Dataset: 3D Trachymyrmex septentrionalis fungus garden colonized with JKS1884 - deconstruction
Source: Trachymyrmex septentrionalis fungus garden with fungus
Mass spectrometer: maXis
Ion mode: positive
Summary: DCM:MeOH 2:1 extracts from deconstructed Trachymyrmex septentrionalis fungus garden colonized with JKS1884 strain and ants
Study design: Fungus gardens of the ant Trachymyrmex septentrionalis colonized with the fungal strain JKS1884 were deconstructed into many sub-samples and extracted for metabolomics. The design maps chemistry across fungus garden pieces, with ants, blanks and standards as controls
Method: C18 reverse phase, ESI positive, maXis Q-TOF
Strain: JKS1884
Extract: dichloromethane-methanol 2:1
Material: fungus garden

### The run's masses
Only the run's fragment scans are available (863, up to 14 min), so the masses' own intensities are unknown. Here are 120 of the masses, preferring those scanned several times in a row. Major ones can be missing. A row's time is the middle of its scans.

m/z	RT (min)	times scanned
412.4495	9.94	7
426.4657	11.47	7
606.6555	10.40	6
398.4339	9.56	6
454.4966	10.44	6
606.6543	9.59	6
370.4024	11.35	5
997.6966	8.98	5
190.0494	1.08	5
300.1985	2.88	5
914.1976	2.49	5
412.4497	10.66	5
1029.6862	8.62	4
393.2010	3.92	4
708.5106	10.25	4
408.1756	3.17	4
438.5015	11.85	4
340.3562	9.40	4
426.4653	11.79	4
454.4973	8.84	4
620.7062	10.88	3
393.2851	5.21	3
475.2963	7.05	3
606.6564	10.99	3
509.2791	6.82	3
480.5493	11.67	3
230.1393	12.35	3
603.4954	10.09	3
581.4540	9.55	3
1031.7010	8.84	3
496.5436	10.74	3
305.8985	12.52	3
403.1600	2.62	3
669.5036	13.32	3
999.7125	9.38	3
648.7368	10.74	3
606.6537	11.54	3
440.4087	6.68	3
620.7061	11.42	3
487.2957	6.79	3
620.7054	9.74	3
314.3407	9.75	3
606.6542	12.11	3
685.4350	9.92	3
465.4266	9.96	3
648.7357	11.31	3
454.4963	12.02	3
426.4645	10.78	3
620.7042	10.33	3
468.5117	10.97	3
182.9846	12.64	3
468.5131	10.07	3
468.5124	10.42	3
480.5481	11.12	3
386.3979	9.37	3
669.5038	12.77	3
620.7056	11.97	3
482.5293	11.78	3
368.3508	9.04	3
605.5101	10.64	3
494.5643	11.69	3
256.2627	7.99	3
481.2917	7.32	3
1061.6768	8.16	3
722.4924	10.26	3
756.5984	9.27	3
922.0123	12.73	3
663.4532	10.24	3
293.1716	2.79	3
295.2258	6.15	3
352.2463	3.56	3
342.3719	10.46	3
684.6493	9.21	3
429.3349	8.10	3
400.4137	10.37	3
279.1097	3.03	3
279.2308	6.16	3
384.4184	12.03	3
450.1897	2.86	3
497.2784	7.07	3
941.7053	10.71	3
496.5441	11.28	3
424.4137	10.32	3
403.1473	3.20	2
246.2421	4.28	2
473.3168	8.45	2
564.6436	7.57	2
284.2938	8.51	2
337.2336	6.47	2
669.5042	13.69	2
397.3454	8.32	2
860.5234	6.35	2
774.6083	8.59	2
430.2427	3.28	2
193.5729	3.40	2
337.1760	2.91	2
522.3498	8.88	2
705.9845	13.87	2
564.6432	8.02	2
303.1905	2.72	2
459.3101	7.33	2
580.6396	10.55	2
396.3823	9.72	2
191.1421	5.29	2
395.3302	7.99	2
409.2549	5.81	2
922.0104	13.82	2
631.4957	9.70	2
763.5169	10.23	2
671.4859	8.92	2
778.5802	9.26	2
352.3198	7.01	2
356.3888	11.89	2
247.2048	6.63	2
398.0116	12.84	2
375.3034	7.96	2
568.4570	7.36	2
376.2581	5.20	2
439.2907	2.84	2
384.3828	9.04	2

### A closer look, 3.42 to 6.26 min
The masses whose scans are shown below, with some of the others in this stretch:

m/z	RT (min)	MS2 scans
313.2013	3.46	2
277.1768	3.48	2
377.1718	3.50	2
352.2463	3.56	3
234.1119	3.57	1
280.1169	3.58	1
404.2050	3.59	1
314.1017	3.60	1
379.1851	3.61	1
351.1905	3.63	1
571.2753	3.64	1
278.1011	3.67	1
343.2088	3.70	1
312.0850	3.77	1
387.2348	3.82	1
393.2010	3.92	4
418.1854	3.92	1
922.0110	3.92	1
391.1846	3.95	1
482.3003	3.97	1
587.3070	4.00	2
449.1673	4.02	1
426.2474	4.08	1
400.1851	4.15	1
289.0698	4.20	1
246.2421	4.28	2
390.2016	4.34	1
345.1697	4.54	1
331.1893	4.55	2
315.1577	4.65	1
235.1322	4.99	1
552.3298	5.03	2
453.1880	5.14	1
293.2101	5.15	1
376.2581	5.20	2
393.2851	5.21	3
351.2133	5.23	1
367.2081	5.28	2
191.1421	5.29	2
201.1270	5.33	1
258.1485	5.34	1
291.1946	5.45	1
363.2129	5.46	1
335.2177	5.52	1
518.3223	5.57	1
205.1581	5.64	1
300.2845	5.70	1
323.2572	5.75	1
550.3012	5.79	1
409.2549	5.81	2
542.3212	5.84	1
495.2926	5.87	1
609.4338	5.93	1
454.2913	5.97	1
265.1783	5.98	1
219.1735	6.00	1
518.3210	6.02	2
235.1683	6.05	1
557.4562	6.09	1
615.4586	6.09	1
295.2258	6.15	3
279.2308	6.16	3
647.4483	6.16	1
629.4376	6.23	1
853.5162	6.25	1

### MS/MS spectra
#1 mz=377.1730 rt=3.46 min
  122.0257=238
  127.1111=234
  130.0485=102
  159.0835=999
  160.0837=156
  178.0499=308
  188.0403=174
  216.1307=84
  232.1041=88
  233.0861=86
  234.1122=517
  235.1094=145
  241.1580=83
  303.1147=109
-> Not annotated.

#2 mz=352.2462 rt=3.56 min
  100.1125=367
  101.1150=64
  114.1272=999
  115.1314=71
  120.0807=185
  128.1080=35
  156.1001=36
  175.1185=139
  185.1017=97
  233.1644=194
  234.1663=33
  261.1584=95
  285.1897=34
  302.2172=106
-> Best ion formula, uncertain: C20H34NO4+. A better scan would help confirm this. Confidence 0.69.

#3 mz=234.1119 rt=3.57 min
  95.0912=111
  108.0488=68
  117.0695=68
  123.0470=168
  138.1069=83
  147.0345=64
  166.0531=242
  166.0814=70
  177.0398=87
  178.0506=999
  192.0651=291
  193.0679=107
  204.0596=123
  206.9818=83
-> Best ion formula, uncertain: C13H16NO3+. Confidence 0.88.
Peaks: 117.0695 C9H9+; 178.0506 C9H8NO3+; 192.0651 C10H10NO3+

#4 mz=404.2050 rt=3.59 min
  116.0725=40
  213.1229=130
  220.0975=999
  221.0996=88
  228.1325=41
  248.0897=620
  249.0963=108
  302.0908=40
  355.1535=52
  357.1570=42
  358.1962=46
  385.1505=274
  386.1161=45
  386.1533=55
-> Best ion formula, uncertain: C22H30NO6+. A better scan would help confirm this.

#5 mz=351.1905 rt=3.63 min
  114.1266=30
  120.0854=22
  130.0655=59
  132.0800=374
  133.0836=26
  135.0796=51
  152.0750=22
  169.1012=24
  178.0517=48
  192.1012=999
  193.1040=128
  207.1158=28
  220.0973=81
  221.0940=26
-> Best ion formula, uncertain: C18H27N2O5+. A better scan would help confirm this. Confidence 0.81.
Ranked candidates for C18H26N2O5 [M+H]+: CC(C)CC(NC(=O)C(Cc1ccccc1)NCCC(=O)O)C(=O)O, p=15%; something else, p=85%
Peaks: 130.0655 C9H8N+; 132.0800 C9H10N+; 192.1012 C11H14NO2+; 220.0973 C12H14NO3+

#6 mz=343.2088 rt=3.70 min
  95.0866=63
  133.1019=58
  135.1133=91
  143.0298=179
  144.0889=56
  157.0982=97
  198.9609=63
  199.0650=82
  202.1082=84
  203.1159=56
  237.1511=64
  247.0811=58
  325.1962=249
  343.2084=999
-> Best ion formula, uncertain: C16H32NaO6+. A better scan would help confirm this.

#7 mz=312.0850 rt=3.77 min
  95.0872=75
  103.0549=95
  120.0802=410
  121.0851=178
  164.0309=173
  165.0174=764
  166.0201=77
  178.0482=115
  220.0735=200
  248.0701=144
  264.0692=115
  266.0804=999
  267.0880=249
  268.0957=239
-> Likely formula C17H13NO5 ([M+H]+, ion C17H14NO5+).

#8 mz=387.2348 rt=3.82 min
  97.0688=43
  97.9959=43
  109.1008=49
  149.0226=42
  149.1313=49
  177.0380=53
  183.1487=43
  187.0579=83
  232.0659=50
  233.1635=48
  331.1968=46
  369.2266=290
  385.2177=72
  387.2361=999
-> The ion is C18H36NaO7+. A better scan would help confirm this.

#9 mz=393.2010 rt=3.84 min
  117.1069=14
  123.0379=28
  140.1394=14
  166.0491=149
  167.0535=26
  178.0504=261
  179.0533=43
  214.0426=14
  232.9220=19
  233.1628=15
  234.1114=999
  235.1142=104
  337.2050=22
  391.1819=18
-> Likely formula C20H28N2O6 ([M+H]+, ion C20H29N2O6+). A better scan would help confirm this. Confidence 0.77.
Peaks: 178.0504 C9H8NO3+

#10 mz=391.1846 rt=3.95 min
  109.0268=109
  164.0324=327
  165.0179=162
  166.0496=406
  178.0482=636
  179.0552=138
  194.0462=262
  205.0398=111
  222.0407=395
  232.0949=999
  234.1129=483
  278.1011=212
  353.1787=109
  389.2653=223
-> Best ion formula, uncertain: C20H27N2O6+. Confidence 0.53.
Peaks: 165.0179 C8H5O4+; 166.0496 C8H8NO3+; 179.0552 C6H11O6+; 194.0462 C9H8NO4+; 222.0407 C10H8NO5+; 234.1129 C13H16NO3+

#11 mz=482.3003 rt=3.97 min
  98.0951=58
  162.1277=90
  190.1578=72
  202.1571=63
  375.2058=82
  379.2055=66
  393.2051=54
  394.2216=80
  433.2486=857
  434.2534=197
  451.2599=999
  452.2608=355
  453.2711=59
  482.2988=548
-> Neutral losses: CH5N to 451.2599. Low-mass fragments fit 162.1277 C11H16N+.

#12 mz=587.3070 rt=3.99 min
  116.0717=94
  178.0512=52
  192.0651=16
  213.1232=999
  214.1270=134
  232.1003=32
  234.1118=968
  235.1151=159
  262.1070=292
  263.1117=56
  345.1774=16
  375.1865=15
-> Best ion formula, uncertain: C30H43N4O8+. This ion alone may not settle the call. Confidence 0.87.
Peaks: 116.0717 C5H10NO2+; 213.1232 C10H17N2O3+; 262.1070 C14H16NO4+

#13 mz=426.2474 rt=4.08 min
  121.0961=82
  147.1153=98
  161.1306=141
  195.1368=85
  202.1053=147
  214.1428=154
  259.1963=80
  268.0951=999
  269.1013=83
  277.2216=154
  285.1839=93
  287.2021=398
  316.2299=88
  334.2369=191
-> Likely formula C22H35NO7 ([M+H]+, ion C22H36NO7+). Confidence 0.73.
Peaks: 268.0951 C13H16O6+•; 285.1839 C19H25O2+; 287.2021 C19H27O2+; 334.2369 C20H32NO3+

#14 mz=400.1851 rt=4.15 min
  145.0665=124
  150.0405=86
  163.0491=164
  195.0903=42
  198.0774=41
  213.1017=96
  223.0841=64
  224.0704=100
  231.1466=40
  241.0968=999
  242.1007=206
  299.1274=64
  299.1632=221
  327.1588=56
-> Likely formula C21H25N3O5 ([M+H]+, ion C21H26N3O5+). Confidence 0.75.
Peaks: 150.0405 C4H8NO5+; 198.0774 C9H12NO4+; 213.1017 C13H13N2O+; 224.0704 C14H10NO2+; 241.0968 C14H13N2O2+; 299.1274 C18H19O4+; 327.1588 C20H23O4+

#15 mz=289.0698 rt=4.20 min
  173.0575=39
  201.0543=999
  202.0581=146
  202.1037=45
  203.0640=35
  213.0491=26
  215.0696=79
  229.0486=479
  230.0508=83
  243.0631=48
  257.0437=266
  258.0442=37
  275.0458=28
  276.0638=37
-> Best ion formula, uncertain: C15H13O6+. A better scan would help confirm this. Confidence 0.81.
Peaks: 201.0543 C12H9O3+; 215.0696 C13H11O3+; 257.0437 C14H9O5+

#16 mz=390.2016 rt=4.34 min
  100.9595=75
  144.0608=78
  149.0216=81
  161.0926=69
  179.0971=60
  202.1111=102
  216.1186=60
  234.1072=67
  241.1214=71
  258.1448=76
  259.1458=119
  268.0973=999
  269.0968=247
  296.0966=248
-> Low-mass fragments fit 161.0926 C6H13N2O3+.

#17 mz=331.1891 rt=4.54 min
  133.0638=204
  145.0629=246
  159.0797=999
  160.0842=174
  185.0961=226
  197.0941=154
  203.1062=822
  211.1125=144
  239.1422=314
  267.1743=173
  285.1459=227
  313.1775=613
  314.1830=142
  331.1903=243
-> The ion is C20H27O4+. A better scan would help confirm this.

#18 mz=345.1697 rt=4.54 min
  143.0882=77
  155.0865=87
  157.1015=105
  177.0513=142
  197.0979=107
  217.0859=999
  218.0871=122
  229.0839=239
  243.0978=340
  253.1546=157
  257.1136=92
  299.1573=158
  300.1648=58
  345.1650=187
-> The ion is C20H25O5+. A better scan would help confirm this.

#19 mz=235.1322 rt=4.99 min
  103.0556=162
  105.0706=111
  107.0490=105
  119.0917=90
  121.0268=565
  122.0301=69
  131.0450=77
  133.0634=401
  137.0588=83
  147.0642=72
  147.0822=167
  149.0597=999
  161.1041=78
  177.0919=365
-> The ion is C14H19O3+. Confidence 1.00.
Peaks: 105.0706 C8H9+; 107.0490 C7H7O+; 149.0597 C9H9O2+; 177.0919 C11H13O2+

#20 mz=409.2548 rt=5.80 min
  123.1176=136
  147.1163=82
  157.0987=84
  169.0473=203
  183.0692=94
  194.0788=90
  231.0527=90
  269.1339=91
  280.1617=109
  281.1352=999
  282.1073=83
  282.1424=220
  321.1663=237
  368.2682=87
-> Low-mass fragments fit 147.1163 C11H15+, 123.1176 C9H15+.

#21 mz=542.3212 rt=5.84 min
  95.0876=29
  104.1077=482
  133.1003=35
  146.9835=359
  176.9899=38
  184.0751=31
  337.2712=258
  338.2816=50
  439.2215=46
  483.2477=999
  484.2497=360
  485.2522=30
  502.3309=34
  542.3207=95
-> Likely formula C26H50NO7P ([M+Na]+, ion C26H50NNaO7P+). Confidence 0.97.
Peaks: 104.1077 C5H14NO+; 146.9835 C4H4O4P+; 337.2712 C19H38NaO3+; 439.2215 C21H37NaO6P+; 483.2477 C23H41NaO7P+; 542.3207 C26H50NNaO7P+ (precursor)

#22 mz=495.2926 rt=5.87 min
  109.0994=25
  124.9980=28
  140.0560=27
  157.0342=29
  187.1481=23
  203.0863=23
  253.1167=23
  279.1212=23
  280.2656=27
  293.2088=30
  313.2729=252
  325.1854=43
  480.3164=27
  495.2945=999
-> Best ion formula, uncertain: C26H40N4NaO4+. This ion alone may not settle the call. Confidence 0.65.
Peaks: 124.9980 C4HN2O3+; 187.1481 C14H19+; 203.0863 C16H11+; 253.1167 C10H18N2NaO4+; 279.1212 C14H16N4NaO+; 293.2088 C16H30NaO3+; 325.1854 C13H26N4NaO4+; 495.2945 C26H40N4NaO4+ (precursor)

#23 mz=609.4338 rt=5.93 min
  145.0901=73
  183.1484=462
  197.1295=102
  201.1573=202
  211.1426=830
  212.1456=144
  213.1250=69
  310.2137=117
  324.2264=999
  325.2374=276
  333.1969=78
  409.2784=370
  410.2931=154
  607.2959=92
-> Likely formula C31H56N6O6 ([M+H]+, ion C31H57N6O6+). Confidence 0.78.
Ranked candidates for C31H56N6O6 [M+H]+: CCC(C)C(NC(=O)C1CCCN1)C(=O)NC(CC(C)C)C(=O)NC(C)(C)C(=O)N1CCCC1C(=O)NC(CO)C(C)C, p=12%; something else, p=88%
Peaks: 197.1295 C10H17N2O2+; 211.1426 C9H17N5O+•; 310.2137 C16H28N3O3+; 333.1969 C22H25N2O+; 409.2784 C16H37N6O6+; 410.2931 C23H40NO5+

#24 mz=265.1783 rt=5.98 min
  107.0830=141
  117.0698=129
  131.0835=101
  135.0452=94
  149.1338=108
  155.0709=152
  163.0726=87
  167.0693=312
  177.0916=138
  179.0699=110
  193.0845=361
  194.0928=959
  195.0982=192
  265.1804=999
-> Best ion formula, uncertain: C16H25O3+. A better scan would help confirm this.

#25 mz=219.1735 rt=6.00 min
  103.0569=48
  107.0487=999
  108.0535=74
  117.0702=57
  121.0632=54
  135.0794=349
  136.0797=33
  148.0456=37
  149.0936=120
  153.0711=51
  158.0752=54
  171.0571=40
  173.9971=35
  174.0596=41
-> Best ion formula, uncertain: C15H23O+. The call may need more than this one scan. Confidence 0.69.
Peaks: 107.0487 C7H7O+; 117.0702 C9H9+

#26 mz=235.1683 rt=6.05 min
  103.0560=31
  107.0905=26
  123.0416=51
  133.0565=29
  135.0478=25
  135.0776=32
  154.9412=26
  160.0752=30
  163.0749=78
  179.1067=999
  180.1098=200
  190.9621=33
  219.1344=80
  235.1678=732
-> Neutral losses: C4H8 to 179.1067. Tentative formulas, best first: C15H23O2+ 0.20.

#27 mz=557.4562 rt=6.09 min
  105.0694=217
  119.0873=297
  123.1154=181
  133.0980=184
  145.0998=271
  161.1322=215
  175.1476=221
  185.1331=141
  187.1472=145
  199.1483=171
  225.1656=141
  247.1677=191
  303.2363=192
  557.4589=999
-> Best ion formula, uncertain: C36H61O4+.

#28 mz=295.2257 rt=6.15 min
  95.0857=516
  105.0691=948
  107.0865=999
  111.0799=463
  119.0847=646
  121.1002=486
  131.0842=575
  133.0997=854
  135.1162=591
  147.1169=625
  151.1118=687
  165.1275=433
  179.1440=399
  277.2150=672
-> Best ion formula, uncertain: C18H31O3+. Confidence 0.80.
Peaks: 95.0857 C7H11+; 105.0691 C8H9+; 107.0865 C8H11+; 111.0799 C7H11O+; 135.1162 C10H15+; 147.1169 C11H15+; 151.1118 C10H15O+; 165.1275 C11H17O+; 179.1440 C12H19O+

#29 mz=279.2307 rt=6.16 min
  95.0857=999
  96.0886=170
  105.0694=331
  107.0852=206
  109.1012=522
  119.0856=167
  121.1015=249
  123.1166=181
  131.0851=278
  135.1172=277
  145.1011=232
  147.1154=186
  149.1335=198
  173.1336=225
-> Tentatively the lipid FA 18:3 (C18H30O2, [M+H]+). Confidence 0.52.
Peaks: 95.0857 C7H11+; 105.0694 C8H9+; 107.0852 C8H11+; 109.1012 C8H13+; 119.0856 C9H11+; 121.1015 C9H13+; 123.1166 C9H15+; 131.0851 C10H11+; 135.1172 C10H15+; 145.1011 C11H13+; 149.1335 C11H17+

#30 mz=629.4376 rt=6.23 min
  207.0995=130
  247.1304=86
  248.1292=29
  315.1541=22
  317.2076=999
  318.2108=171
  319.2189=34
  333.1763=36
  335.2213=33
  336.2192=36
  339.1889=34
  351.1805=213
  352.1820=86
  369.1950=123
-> Best ion formula, uncertain: C36H62NaO7+. This ion alone may not settle the call. Confidence 0.88.
Peaks: 207.0995 C10H16NaO3+; 247.1304 C13H20NaO3+; 317.2076 C18H30NaO3+

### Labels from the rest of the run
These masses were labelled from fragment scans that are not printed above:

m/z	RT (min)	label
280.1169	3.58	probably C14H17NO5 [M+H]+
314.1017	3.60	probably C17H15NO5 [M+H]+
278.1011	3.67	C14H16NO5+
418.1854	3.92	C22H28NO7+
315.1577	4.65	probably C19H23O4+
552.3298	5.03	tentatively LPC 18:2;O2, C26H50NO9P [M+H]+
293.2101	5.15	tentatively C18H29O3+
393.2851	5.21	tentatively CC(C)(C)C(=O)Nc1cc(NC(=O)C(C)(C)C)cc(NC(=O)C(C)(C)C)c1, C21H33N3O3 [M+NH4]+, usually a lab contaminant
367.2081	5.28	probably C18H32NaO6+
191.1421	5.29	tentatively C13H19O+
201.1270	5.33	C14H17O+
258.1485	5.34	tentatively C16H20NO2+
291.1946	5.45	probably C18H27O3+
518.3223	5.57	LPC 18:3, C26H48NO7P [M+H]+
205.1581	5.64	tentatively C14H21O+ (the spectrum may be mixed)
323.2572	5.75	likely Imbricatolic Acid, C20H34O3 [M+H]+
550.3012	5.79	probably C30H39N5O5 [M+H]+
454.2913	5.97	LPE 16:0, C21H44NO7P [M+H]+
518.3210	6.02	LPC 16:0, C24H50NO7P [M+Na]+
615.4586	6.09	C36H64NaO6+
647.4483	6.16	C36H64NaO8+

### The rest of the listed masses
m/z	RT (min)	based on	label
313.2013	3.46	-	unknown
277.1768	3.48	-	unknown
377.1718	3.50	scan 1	unknown
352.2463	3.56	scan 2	tentatively C20H34NO4+
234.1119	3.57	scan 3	tentatively C13H16NO3+
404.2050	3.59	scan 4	tentatively C22H30NO6+
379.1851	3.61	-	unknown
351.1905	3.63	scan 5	tentatively C18H27N2O5+
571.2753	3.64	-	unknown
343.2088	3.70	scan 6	tentatively C16H32NaO6+
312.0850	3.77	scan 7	probably C17H13NO5 [M+H]+
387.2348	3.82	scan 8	probably C18H36NaO7+
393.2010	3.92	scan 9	probably C20H28N2O6 [M+H]+
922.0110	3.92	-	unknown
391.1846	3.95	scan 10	tentatively C20H27N2O6+
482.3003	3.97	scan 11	unknown
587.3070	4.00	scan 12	tentatively C30H43N4O8+
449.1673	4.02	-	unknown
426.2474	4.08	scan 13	probably C22H35NO7 [M+H]+
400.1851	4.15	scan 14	probably C21H25N3O5 [M+H]+
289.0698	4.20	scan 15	tentatively C15H13O6+
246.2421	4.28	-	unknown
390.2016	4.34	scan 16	unknown
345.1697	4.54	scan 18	probably C20H25O5+
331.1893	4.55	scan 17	probably C20H27O4+
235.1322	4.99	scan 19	C14H19O3+
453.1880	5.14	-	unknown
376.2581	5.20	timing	probably [M+H]+ of the molecule that gives 393.2851 (C21H33N3O3), usually a lab contaminant
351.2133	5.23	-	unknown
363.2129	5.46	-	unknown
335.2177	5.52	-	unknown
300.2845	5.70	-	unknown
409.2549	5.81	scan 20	unknown
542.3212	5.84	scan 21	probably C26H50NO7P [M+Na]+
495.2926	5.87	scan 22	tentatively C26H40N4NaO4+
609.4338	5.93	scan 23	probably C31H56N6O6 [M+H]+
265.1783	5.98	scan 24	tentatively C16H25O3+
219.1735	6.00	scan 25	tentatively C15H23O+
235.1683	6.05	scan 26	unknown
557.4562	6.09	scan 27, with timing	probably [2M+H]+ of the molecule that gives 279.2308 (tentatively FA 18:3)
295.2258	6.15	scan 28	tentatively C18H31O3+
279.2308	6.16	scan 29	tentatively FA 18:3, C18H30O2 [M+H]+
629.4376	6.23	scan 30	tentatively C36H62NaO7+
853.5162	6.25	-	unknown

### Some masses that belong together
- At 5.21 min, 2 masses probably come from one molecule, tentatively CC(C)(C)C(=O)Nc1cc(NC(=O)C(C)(C)C)cc(NC(=O)C(C)(C)C)c1 (C21H33N3O3), usually a lab contaminant: 393.2851 [M+NH4]+ and 376.2581 [M+H]+.
- At 6.16 min, 2 masses probably come from one molecule, tentatively FA 18:3 (C18H30O2): 279.2308 [M+H]+ and 557.4562 [2M+H]+.